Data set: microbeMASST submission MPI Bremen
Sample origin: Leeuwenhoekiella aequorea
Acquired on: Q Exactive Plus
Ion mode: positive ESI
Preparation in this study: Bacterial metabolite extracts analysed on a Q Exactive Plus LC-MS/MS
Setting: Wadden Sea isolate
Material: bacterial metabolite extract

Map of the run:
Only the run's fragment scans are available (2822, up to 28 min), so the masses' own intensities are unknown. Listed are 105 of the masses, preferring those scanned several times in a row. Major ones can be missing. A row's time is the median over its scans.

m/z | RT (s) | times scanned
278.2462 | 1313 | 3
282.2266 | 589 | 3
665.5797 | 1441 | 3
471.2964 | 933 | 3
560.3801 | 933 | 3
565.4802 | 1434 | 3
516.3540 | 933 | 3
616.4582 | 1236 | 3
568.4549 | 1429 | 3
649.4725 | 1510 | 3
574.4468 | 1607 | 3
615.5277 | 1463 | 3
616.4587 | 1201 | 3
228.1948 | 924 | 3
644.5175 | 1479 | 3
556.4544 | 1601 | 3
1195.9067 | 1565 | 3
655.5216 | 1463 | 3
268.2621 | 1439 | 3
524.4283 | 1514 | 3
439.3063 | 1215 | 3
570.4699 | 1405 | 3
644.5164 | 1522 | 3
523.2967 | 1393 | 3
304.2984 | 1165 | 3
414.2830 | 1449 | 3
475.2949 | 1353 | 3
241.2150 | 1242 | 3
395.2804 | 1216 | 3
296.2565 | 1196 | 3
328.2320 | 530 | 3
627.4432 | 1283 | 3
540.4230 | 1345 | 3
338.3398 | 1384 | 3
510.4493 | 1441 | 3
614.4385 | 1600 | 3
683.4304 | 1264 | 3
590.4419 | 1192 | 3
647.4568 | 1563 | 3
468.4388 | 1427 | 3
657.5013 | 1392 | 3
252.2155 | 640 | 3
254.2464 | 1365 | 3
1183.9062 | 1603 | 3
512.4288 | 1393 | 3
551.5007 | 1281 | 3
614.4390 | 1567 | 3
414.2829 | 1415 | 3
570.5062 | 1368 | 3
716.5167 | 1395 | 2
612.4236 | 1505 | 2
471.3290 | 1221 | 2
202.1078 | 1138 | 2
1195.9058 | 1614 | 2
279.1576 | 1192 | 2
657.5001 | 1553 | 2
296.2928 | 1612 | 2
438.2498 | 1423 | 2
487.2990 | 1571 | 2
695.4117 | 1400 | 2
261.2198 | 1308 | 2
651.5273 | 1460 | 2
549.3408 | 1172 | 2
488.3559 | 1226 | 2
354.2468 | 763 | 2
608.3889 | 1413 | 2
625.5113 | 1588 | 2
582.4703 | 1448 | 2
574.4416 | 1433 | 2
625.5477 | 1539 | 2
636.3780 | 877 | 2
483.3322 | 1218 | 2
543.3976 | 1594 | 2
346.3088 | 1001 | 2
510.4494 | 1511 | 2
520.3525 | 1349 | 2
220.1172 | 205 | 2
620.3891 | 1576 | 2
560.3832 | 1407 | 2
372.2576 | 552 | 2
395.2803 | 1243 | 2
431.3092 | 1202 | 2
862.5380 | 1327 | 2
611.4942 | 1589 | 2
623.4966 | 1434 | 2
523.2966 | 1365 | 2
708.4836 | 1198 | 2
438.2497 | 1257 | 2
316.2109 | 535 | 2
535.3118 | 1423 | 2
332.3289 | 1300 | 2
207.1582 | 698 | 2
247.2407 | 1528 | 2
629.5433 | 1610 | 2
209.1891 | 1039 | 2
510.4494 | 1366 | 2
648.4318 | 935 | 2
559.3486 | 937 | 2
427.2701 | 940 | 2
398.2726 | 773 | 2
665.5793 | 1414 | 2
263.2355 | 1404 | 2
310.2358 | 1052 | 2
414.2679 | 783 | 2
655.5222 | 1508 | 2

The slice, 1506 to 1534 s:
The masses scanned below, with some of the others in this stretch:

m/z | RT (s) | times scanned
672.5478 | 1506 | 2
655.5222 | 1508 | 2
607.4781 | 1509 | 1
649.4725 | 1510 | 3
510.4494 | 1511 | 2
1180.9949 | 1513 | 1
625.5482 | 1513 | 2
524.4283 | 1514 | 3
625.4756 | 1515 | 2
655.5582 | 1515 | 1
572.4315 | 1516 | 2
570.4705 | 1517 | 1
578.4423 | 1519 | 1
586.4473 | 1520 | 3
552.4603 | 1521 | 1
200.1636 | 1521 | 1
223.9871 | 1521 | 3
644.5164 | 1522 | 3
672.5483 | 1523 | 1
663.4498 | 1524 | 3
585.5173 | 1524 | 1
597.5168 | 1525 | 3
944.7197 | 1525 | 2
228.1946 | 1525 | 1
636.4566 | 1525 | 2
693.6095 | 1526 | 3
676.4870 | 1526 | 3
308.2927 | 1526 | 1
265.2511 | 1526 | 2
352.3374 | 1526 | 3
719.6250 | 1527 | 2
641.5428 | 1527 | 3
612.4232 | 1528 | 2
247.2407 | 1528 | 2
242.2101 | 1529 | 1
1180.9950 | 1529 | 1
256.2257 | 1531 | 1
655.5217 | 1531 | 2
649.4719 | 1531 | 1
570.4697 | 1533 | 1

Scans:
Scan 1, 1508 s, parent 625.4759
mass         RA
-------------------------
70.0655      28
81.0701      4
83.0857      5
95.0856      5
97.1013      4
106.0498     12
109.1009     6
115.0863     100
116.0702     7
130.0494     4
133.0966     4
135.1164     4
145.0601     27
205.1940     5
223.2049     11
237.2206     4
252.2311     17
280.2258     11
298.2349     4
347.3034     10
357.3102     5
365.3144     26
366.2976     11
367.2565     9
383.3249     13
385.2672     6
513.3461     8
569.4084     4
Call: Ion C35H65N2O7+, likely [M+H]+ of C35H64N2O7; structure open. Class: Carboxylic acids and derivatives.
Assigned peaks: 70.0655 C4H8N+; 83.0857 C6H11+; 95.0856 C7H11+; 97.1013 C7H13+; 106.0498 C3H8NO3+; 109.1009 C8H13+; 115.0863 C5H11N2O+; 116.0702 C5H10NO2+; 145.0601 C5H9N2O3+; 205.1940 C15H25+; 223.2049 C15H27O+; 252.2311 C16H30NO+; 280.2258 C17H30NO2+; 357.3102 C20H41N2O3+; 365.3144 C22H41N2O2+; 383.3249 C22H43N2O3+

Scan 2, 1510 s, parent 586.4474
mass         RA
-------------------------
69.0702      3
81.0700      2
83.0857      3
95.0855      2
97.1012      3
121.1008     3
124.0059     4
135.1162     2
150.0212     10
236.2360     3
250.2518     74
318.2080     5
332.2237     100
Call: The ion is C33H64NO5S+.
Assigned peaks: 124.0059 C2H6NO3S+; 150.0212 C4H8NO3S+; 250.2518 C17H32N+; 318.2080 C16H32NO3S+; 332.2237 C17H34NO3S+
Ranked candidates: CC(C)CCCCCCCCCC=CC(O)C(CS(=O)(=O)O)NC(=O)C(O)CCCCCCCCCCCC(C)C as [M+H-H2O]+ (in silico) (0.17); CCCCCCC=CCCCCCCCC(=O)NC(CS(=O)(=O)O)C(O)C=CCCCCCCCCCCCC as [M+H]+ (0.06); not listed (0.77)

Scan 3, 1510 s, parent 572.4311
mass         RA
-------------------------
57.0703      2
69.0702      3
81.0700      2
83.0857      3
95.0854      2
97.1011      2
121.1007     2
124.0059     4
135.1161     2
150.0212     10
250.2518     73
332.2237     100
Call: The ion is C32H62NO5S+.
Assigned peaks: 150.0212 C4H8NO3S+; 250.2518 C17H32N+; 332.2237 C17H34NO3S+
Ranked candidates: CCCCCC=CCCCCCCCC(=O)NC(CS(=O)(=O)O)C(O)C=CCCCCCCCCCCCC as [M+H]+ (0.28); CC(C)CCCCCCCCCC=CC(O)C(CS(=O)(=O)O)NC(=O)C(O)CCCCCCCCCCC(C)C as [M+H-H2O]+ (0.09); not listed (0.63)

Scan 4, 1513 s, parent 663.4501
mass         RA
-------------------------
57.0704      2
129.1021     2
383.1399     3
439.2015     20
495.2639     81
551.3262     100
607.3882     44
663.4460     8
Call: Tris(2,4-di-tert-butylphenyl)phosphate, C42H63O4P, [M+H]+, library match (level 2). SMILES CC(C)(C)c1ccc(OP(=O)(Oc2ccc(C(C)(C)C)cc2C(C)(C)C)Oc2ccc(C(C)(C)C)cc2C(C)(C)C)c(C(C)(C)C)c1.
Assigned peaks: 383.1399 C22H24O4P+; 439.2015 C26H32O4P+; 495.2639 C30H40O4P+; 551.3262 C34H48O4P+; 607.3882 C38H56O4P+ (loss of C4H8); 663.4460 C42H64O4P+ precursor

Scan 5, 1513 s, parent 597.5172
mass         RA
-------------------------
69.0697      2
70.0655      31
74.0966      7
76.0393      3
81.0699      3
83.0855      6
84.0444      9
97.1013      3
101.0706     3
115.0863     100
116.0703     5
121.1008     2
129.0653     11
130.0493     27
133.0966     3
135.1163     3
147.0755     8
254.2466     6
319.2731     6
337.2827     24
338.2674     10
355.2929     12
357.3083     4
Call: Ion C35H69N2O5+, likely [M+H]+ of C35H68N2O5; structure open. Class: Carboxylic acids and derivatives.
Assigned peaks: 70.0655 C4H8N+; 74.0966 C4H12N+; 83.0855 C6H11+; 84.0444 C4H6NO+; 115.0863 C5H11N2O+; 116.0703 C5H10NO2+; 129.0653 C5H9N2O2+; 130.0493 C5H8NO3+; 147.0755 C5H11N2O3+; 254.2466 C16H32NO+; 319.2731 C20H35N2O+; 338.2674 C20H36NO3+
Ranked candidates for C35H68N2O5 [M+H]+: CCCCCCCCCCCCC(CC(=O)NC(CCCN)C(=O)O)OC(=O)CCCCCCCCCCCC(C)C (in silico) (0.10); CC(C)CCCCCCCCCCCC(=O)OC(CCCCCCCCCC(C)C)CC(=O)NC(CCCN)C(=O)O (in silico) (0.05); CCCCCCCCCCCCCCC(=O)OC(CCCCCCC)CCCCCCC(=O)NC(CCCN)C(=O)O (0.03); 5-amino-2-(9-undecanoyloxynonadecanoylamino)pentanoic acid, CCCCCCCCCCC(=O)OC(CCCCCCCCCC)CCCCCCCC(=O)NC(CCCN)C(=O)O (0.03); not listed (0.79)

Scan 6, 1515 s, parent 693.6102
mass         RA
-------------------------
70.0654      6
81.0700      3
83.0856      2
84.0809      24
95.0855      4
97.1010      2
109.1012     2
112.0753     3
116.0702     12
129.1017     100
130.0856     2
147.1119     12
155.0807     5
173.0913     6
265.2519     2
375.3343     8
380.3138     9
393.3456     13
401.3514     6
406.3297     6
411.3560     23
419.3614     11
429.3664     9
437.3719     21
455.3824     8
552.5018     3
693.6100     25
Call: Ion C42H81N2O5+, likely [M+H]+ of C42H80N2O5; structure open.
Assigned peaks: 70.0654 C4H8N+; 84.0809 C5H10N+; 95.0855 C7H11+; 116.0702 C5H10NO2+; 129.1017 C6H13N2O+; 147.1119 C6H15N2O2+; 155.0807 C7H11N2O2+; 173.0913 C7H13N2O3+; 380.3138 C23H42NO3+; 393.3456 C24H45N2O2+; 406.3297 C25H44NO3+; 411.3560 C24H47N2O3+; 419.3614 C26H47N2O2+; 429.3664 C24H49N2O4+; 437.3719 C26H49N2O3+; 455.3824 C26H51N2O4+; 693.6100 C42H81N2O5+ precursor
Ranked candidates for C42H80N2O5 [M+H]+: CCCCCCCCC=CCCCCCCCC(=O)OC(CCCCCCCCCCCCCCC)CC(=O)NC(CCCCN)C(=O)O (in silico) (0.07); CCCCCCCCCCCCCCCC(CC(=O)NC(CCCN)C(=O)O)OC(=O)CCCCCCCCCC1CC1CCCCCC (0.03); not listed (0.90)

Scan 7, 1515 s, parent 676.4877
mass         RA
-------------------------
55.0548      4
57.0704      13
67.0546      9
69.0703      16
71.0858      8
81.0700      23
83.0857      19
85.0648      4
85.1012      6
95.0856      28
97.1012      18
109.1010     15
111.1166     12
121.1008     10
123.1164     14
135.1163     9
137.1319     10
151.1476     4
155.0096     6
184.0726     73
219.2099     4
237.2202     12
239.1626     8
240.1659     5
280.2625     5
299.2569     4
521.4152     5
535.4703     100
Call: The ion is C36H71NO8P+. Class: Glycerophospholipids.
Assigned peaks: 55.0548 C4H7+; 57.0704 C4H9+; 67.0546 C5H7+; 69.0703 C5H9+; 71.0858 C5H11+; 81.0700 C6H9+; 83.0857 C6H11+; 85.1012 C6H13+; 95.0856 C7H11+; 97.1012 C7H13+; 109.1010 C8H13+; 111.1166 C8H15+; 121.1008 C9H13+; 123.1164 C9H15+; 135.1163 C10H15+; 137.1319 C10H17+; 151.1476 C11H19+; 155.0096 C3H8O5P+; 184.0726 C5H15NO4P+; 219.2099 C16H27+; 237.2202 C16H29O+; 280.2625 C18H34NO+; 299.2569 C18H35O3+; 535.4703 C34H63O4+

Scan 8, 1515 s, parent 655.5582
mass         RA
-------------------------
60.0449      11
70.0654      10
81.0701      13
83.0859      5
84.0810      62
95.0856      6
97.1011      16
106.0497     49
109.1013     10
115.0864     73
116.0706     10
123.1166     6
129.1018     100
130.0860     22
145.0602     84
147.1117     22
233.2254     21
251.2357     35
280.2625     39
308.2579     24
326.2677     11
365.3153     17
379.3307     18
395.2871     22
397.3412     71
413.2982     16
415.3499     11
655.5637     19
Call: Ion formula probably C38H75N2O6+. Another ion of the same compound would help confirm this.
Assigned peaks: 60.0449 C2H6NO+; 70.0654 C4H8N+; 81.0701 C6H9+; 83.0859 C6H11+; 84.0810 C5H10N+; 95.0856 C7H11+; 97.1011 C7H13+; 106.0497 C3H8NO3+; 109.1013 C8H13+; 115.0864 C5H11N2O+; 116.0706 C5H10NO2+; 123.1166 C9H15+; 129.1018 C6H13N2O+; 130.0860 C6H12NO2+; 145.0602 C5H9N2O3+; 147.1117 C6H15N2O2+; 233.2254 C17H29+; 251.2357 C17H31O+; 280.2625 C18H34NO+; 308.2579 C19H34NO2+; 326.2677 C19H36NO3+; 365.3153 C22H41N2O2+; 379.3307 C23H43N2O2+; 397.3412 C23H45N2O3+; 655.5637 C38H75N2O6+ precursor

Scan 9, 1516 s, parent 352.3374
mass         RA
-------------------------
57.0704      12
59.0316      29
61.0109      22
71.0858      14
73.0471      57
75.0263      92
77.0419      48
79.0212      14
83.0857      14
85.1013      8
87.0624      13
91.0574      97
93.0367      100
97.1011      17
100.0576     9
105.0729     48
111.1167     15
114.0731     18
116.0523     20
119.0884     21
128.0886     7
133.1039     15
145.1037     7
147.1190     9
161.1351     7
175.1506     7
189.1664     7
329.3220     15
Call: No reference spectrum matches. No formula scored well. Fragments with one fitting formula: 111.1167 C8H15+, 97.1011 C7H13+, 85.1013 C6H13+, 83.0857 C6H11+, 71.0858 C5H11+, 57.0704 C4H9+.

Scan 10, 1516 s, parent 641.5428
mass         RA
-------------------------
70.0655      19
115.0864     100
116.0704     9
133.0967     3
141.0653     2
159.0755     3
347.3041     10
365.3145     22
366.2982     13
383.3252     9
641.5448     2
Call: Ion C37H73N2O6+, likely [M+H]+ of C37H72N2O6; structure open.
Assigned peaks: 70.0655 C4H8N+; 115.0864 C5H11N2O+; 116.0704 C5H10NO2+; 347.3041 C22H39N2O+; 365.3145 C22H41N2O2+; 366.2982 C22H40NO3+; 383.3252 C22H43N2O3+; 641.5448 C37H73N2O6+ precursor
Ranked candidates for C37H72N2O6 [M+H]+: CC(C)CCCCCCCCCCCC(CC(=O)NC(CCCN)C(=O)O)OC(=O)CC(O)CCCCCCCCCC(C)C (in silico) (0.12); CC(C)CCCCCCCCCCCC(O)CC(=O)NC(CCCN)C(=O)OC(CCCCCCCCCC(C)C)CC(=O)O (in silico) (0.04); not listed (0.84)

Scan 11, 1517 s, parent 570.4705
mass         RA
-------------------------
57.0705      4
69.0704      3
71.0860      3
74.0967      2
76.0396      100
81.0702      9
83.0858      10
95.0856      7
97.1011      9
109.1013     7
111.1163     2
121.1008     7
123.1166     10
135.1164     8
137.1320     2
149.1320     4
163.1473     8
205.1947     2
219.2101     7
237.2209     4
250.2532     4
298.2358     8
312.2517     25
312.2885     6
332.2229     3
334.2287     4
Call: Ion C33H64NO6+, likely [M+H]+ of C33H63NO6; structure open. Class: Carboxylic acids and derivatives.
Assigned peaks: 76.0396 C2H6NO2+; 81.0702 C6H9+; 83.0858 C6H11+; 95.0856 C7H11+; 97.1011 C7H13+; 109.1013 C8H13+; 121.1008 C9H13+; 123.1166 C9H15+; 135.1164 C10H15+; 163.1473 C12H19+; 219.2101 C16H27+; 312.2517 C18H34NO3+; 312.2885 C19H38NO2+

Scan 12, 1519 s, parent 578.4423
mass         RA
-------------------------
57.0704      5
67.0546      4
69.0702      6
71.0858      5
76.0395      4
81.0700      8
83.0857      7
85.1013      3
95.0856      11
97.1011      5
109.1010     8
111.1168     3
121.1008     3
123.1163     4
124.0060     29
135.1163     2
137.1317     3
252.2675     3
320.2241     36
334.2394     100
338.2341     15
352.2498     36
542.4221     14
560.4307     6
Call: Ion C31H64NO6S+, likely [M+H]+ of C31H63NO6S; structure open.
Assigned peaks: 57.0704 C4H9+; 69.0702 C5H9+; 71.0858 C5H11+; 81.0700 C6H9+; 83.0857 C6H11+; 95.0856 C7H11+; 97.1011 C7H13+; 109.1010 C8H13+; 124.0060 C2H6NO3S+; 320.2241 C16H34NO3S+; 334.2394 C17H36NO3S+; 338.2341 C16H36NO4S+; 352.2498 C17H38NO4S+; 542.4221 C31H60NO4S+ (loss of 2 H2O)
Ranked candidates for C31H63NO6S [M+H]+: CCCCCCCCCCCCCC(O)C(=O)NC(CS(=O)(=O)O)C(O)CCCCCCCCCCCCC (0.12); CC(C)CCCCCCCCCCC(O)C(=O)NC(CS(=O)(=O)O)C(O)CCCCCCCCCCC(C)C (in silico) (0.08); not listed (0.80)

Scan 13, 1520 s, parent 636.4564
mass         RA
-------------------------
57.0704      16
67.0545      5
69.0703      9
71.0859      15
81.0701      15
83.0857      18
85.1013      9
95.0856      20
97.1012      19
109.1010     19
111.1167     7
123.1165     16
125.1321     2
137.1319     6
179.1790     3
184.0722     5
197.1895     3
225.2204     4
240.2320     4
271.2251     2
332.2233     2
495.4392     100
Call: The ion is C33H67NO8P+.
Assigned peaks: 57.0704 C4H9+; 67.0545 C5H7+; 69.0703 C5H9+; 71.0859 C5H11+; 81.0701 C6H9+; 83.0857 C6H11+; 85.1013 C6H13+; 95.0856 C7H11+; 97.1012 C7H13+; 109.1010 C8H13+; 111.1167 C8H15+; 123.1165 C9H15+; 137.1319 C10H17+; 184.0722 C5H15NO4P+; 225.2204 C15H29O+; 240.2320 C15H30NO+; 495.4392 C31H59O4+

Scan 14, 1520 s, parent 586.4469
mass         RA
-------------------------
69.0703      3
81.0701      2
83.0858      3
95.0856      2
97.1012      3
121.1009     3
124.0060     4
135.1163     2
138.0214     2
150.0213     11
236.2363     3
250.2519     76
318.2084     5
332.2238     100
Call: The ion is C33H64NO5S+.
Assigned peaks: 150.0213 C4H8NO3S+; 250.2519 C17H32N+; 318.2084 C16H32NO3S+; 332.2238 C17H34NO3S+
Ranked candidates: CC(C)CCCCCCCCCC=CC(O)C(CS(=O)(=O)O)NC(=O)C(O)CCCCCCCCCCCC(C)C as [M+H-H2O]+ (in silico) (0.17); CCCCCCC=CCCCCCCCC(=O)NC(CS(=O)(=O)O)C(O)C=CCCCCCCCCCCCC as [M+H]+ (0.06); not listed (0.77)

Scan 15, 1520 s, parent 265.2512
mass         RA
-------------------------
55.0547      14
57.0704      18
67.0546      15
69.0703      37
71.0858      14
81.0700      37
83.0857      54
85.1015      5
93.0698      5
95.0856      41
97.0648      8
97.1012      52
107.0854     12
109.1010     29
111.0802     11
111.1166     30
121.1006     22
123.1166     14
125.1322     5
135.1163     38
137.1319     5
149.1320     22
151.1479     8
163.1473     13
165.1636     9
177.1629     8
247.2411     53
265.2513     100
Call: The ion is C18H33O+.
Assigned peaks: 55.0547 C4H7+; 57.0704 C4H9+; 67.0546 C5H7+; 69.0703 C5H9+; 71.0858 C5H11+; 81.0700 C6H9+; 83.0857 C6H11+; 85.1015 C6H13+; 93.0698 C7H9+; 95.0856 C7H11+; 97.0648 C6H9O+; 97.1012 C7H13+; 107.0854 C8H11+; 109.1010 C8H13+; 111.0802 C7H11O+; 111.1166 C8H15+; 121.1006 C9H13+; 123.1166 C9H15+; 125.1322 C9H17+; 135.1163 C10H15+; 137.1319 C10H17+; 149.1320 C11H17+; 151.1479 C11H19+; 163.1473 C12H19+; 165.1636 C12H21+; 177.1629 C13H21+ (loss of C5H12O); 247.2411 C18H31+ (loss of H2O); 265.2513 C18H33O+ precursor

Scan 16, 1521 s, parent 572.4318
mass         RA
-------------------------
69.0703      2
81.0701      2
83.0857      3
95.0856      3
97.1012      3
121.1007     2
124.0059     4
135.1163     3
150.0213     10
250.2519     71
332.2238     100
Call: The ion is C32H62NO5S+.
Assigned peaks: 124.0059 C2H6NO3S+; 150.0213 C4H8NO3S+; 250.2519 C17H32N+; 332.2238 C17H34NO3S+
Ranked candidates: CCCCCC=CCCCCCCCC(=O)NC(CS(=O)(=O)O)C(O)C=CCCCCCCCCCCCC as [M+H]+ (0.28); CC(C)CCCCCCCCCC=CC(O)C(CS(=O)(=O)O)NC(=O)C(O)CCCCCCCCCCC(C)C as [M+H-H2O]+ (0.09); not listed (0.63)

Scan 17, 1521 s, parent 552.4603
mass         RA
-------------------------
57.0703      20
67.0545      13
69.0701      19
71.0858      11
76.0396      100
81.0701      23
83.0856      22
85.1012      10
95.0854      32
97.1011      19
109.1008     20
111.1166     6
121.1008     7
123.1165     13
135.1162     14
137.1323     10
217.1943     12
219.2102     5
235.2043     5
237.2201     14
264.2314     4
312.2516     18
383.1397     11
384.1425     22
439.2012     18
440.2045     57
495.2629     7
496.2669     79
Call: Ion C33H62NO5+, likely [M+H]+ of C33H61NO5; structure open. Class: Carboxylic acids and derivatives.
Assigned peaks: 57.0703 C4H9+; 67.0545 C5H7+; 69.0701 C5H9+; 71.0858 C5H11+; 76.0396 C2H6NO2+; 81.0701 C6H9+; 83.0856 C6H11+; 85.1012 C6H13+; 95.0854 C7H11+; 97.1011 C7H13+; 109.1008 C8H13+; 111.1166 C8H15+; 121.1008 C9H13+; 123.1165 C9H15+; 135.1162 C10H15+; 137.1323 C10H17+; 217.1943 C16H25+; 219.2102 C16H27+; 235.2043 C16H27O+; 237.2201 C16H29O+; 312.2516 C18H34NO3+
Ranked candidates for C33H61NO5 [M+H]+: CC(C)CCCCCCCC=CCCC(=O)OC(CCCCCCCCCCC(C)C)CC(=O)NCC(=O)O (0.18); 2-[8-[(Z)-pentadec-9-enoyl]oxyhexadecanoylamino]acetic acid, CCCCCC=CCCCCCCCC(=O)OC(CCCCCCCC)CCCCCCC(=O)NCC(=O)O (0.06); 2-[8-[(Z)-hexadec-9-enoyl]oxypentadecanoylamino]acetic acid, CCCCCCC=CCCCCCCCC(=O)OC(CCCCCCC)CCCCCCC(=O)NCC(=O)O (0.03); not listed (0.73)

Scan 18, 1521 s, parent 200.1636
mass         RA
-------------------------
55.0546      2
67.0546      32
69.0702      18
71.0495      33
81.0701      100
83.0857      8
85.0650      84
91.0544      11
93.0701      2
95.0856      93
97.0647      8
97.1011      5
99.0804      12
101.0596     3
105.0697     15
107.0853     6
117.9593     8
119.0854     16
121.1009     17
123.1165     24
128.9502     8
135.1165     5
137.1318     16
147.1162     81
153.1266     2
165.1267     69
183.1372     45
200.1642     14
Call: The ion is C11H22NO2+.
Assigned peaks: 67.0546 C5H7+; 69.0702 C5H9+; 71.0495 C4H7O+; 81.0701 C6H9+; 83.0857 C6H11+; 85.0650 C5H9O+; 91.0544 C7H7+; 95.0856 C7H11+; 97.0647 C6H9O+; 97.1011 C7H13+; 99.0804 C6H11O+; 105.0697 C8H9+; 107.0853 C8H11+; 119.0854 C9H11+; 121.1009 C9H13+; 123.1165 C9H15+ (loss of C2H7NO2); 135.1165 C10H15+; 137.1318 C10H17+ (loss of CH5NO2); 147.1162 C11H15+ (loss of 2 H2O + NH3); 165.1267 C11H17O+ (loss of H2O + NH3); 183.1372 C11H19O2+ (loss of NH3); 200.1642 C11H22NO2+ precursor

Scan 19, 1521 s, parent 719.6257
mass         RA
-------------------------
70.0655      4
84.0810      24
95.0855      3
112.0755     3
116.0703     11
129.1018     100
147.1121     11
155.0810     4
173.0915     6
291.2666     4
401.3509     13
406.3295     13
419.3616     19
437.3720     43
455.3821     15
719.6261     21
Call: [M+H]+ of C44H82N2O5; a weak lead is CCCCCCCC=CCCCCCCCC(=O)OC(CCCC=CCCCCCCCC)CCCCCCCC(=O)NC(CCCN)C(=O)O or something close to it.
Assigned peaks: 84.0810 C5H10N+; 116.0703 C5H10NO2+; 129.1018 C6H13N2O+; 147.1121 C6H15N2O2+; 155.0810 C7H11N2O2+; 173.0915 C7H13N2O3+; 291.2666 C20H35O+; 401.3509 C26H45N2O+; 406.3295 C25H44NO3+; 419.3616 C26H47N2O2+; 437.3720 C26H49N2O3+; 455.3821 C26H51N2O4+; 719.6261 C44H83N2O5+ precursor

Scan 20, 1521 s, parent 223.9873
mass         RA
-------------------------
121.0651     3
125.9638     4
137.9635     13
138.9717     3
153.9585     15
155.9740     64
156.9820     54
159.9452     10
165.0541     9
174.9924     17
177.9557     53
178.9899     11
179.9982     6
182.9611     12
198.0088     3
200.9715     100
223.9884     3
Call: Reads as inorganic or metal-containing ion.

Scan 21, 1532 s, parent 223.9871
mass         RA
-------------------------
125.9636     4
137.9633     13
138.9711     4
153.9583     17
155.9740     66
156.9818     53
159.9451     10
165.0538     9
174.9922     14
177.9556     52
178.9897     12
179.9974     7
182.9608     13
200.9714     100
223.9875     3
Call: Reads as inorganic or metal-containing ion.

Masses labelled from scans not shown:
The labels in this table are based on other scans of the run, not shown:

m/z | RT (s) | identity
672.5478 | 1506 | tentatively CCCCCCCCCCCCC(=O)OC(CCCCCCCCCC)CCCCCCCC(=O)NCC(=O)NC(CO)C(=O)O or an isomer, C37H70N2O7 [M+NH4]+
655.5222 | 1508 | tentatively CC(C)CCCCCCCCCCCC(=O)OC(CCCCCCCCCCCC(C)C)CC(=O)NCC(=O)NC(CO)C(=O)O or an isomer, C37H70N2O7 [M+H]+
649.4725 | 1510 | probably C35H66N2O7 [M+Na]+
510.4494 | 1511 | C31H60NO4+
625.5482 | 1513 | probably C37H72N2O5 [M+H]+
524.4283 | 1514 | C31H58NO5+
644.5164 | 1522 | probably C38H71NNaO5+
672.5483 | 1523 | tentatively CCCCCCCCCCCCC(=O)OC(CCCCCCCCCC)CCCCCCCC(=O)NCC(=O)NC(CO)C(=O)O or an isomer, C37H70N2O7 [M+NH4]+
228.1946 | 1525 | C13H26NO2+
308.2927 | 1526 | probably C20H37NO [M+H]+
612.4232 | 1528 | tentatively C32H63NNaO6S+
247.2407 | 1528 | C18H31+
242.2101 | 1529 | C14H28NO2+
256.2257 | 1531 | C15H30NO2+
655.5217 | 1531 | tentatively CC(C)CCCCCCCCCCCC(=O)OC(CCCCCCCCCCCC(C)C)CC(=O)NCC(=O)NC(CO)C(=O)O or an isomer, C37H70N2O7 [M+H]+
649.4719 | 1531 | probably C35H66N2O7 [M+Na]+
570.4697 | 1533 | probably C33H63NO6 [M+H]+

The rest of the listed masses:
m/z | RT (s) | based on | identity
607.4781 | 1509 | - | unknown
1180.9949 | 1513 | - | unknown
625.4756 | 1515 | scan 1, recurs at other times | probably C35H64N2O7 [M+H]+ (perhaps background, or a peak's tail)
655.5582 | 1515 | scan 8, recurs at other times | tentatively C38H75N2O6+ (perhaps background, or a peak's tail)
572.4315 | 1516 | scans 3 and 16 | C32H62NO5S+
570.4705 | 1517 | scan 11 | probably C33H63NO6 [M+H]+
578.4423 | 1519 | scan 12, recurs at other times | probably C31H63NO6S [M+H]+ (perhaps background, or a peak's tail)
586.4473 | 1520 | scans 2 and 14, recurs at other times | C33H64NO5S+ (perhaps background, or a peak's tail)
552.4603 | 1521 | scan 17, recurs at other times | probably C33H61NO5 [M+H]+ (perhaps background, or a peak's tail)
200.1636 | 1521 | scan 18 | C11H22NO2+
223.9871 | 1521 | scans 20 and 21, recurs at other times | probably an inorganic or metal-containing ion (perhaps background, or a peak's tail)
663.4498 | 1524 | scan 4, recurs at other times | putatively Tris(2,4-di-tert-butylphenyl)phosphate, C42H63O4P [M+H]+, usually a lab contaminant (perhaps background, or a peak's tail)
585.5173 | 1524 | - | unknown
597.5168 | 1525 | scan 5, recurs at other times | probably C35H68N2O5 [M+H]+ (perhaps background, or a peak's tail)
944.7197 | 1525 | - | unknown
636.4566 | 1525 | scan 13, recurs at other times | C33H67NO8P+ (perhaps background, or a peak's tail)
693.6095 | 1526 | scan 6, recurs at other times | probably C42H80N2O5 [M+H]+ (perhaps background, or a peak's tail)
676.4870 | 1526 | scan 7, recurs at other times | C36H71NO8P+ (perhaps background, or a peak's tail)
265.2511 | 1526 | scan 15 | C18H33O+
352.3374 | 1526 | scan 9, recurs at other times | unknown (perhaps background, or a peak's tail)
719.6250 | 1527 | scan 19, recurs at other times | tentatively CCCCCCCC=CCCCCCCCC(=O)OC(CCCC=CCCCCCCCC)CCCCCCCC(=O)NC(CCCN)C(=O)O or an isomer, C44H82N2O5 [M+H]+ (perhaps background, or a peak's tail)
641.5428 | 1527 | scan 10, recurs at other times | probably C37H72N2O6 [M+H]+ (perhaps background, or a peak's tail)
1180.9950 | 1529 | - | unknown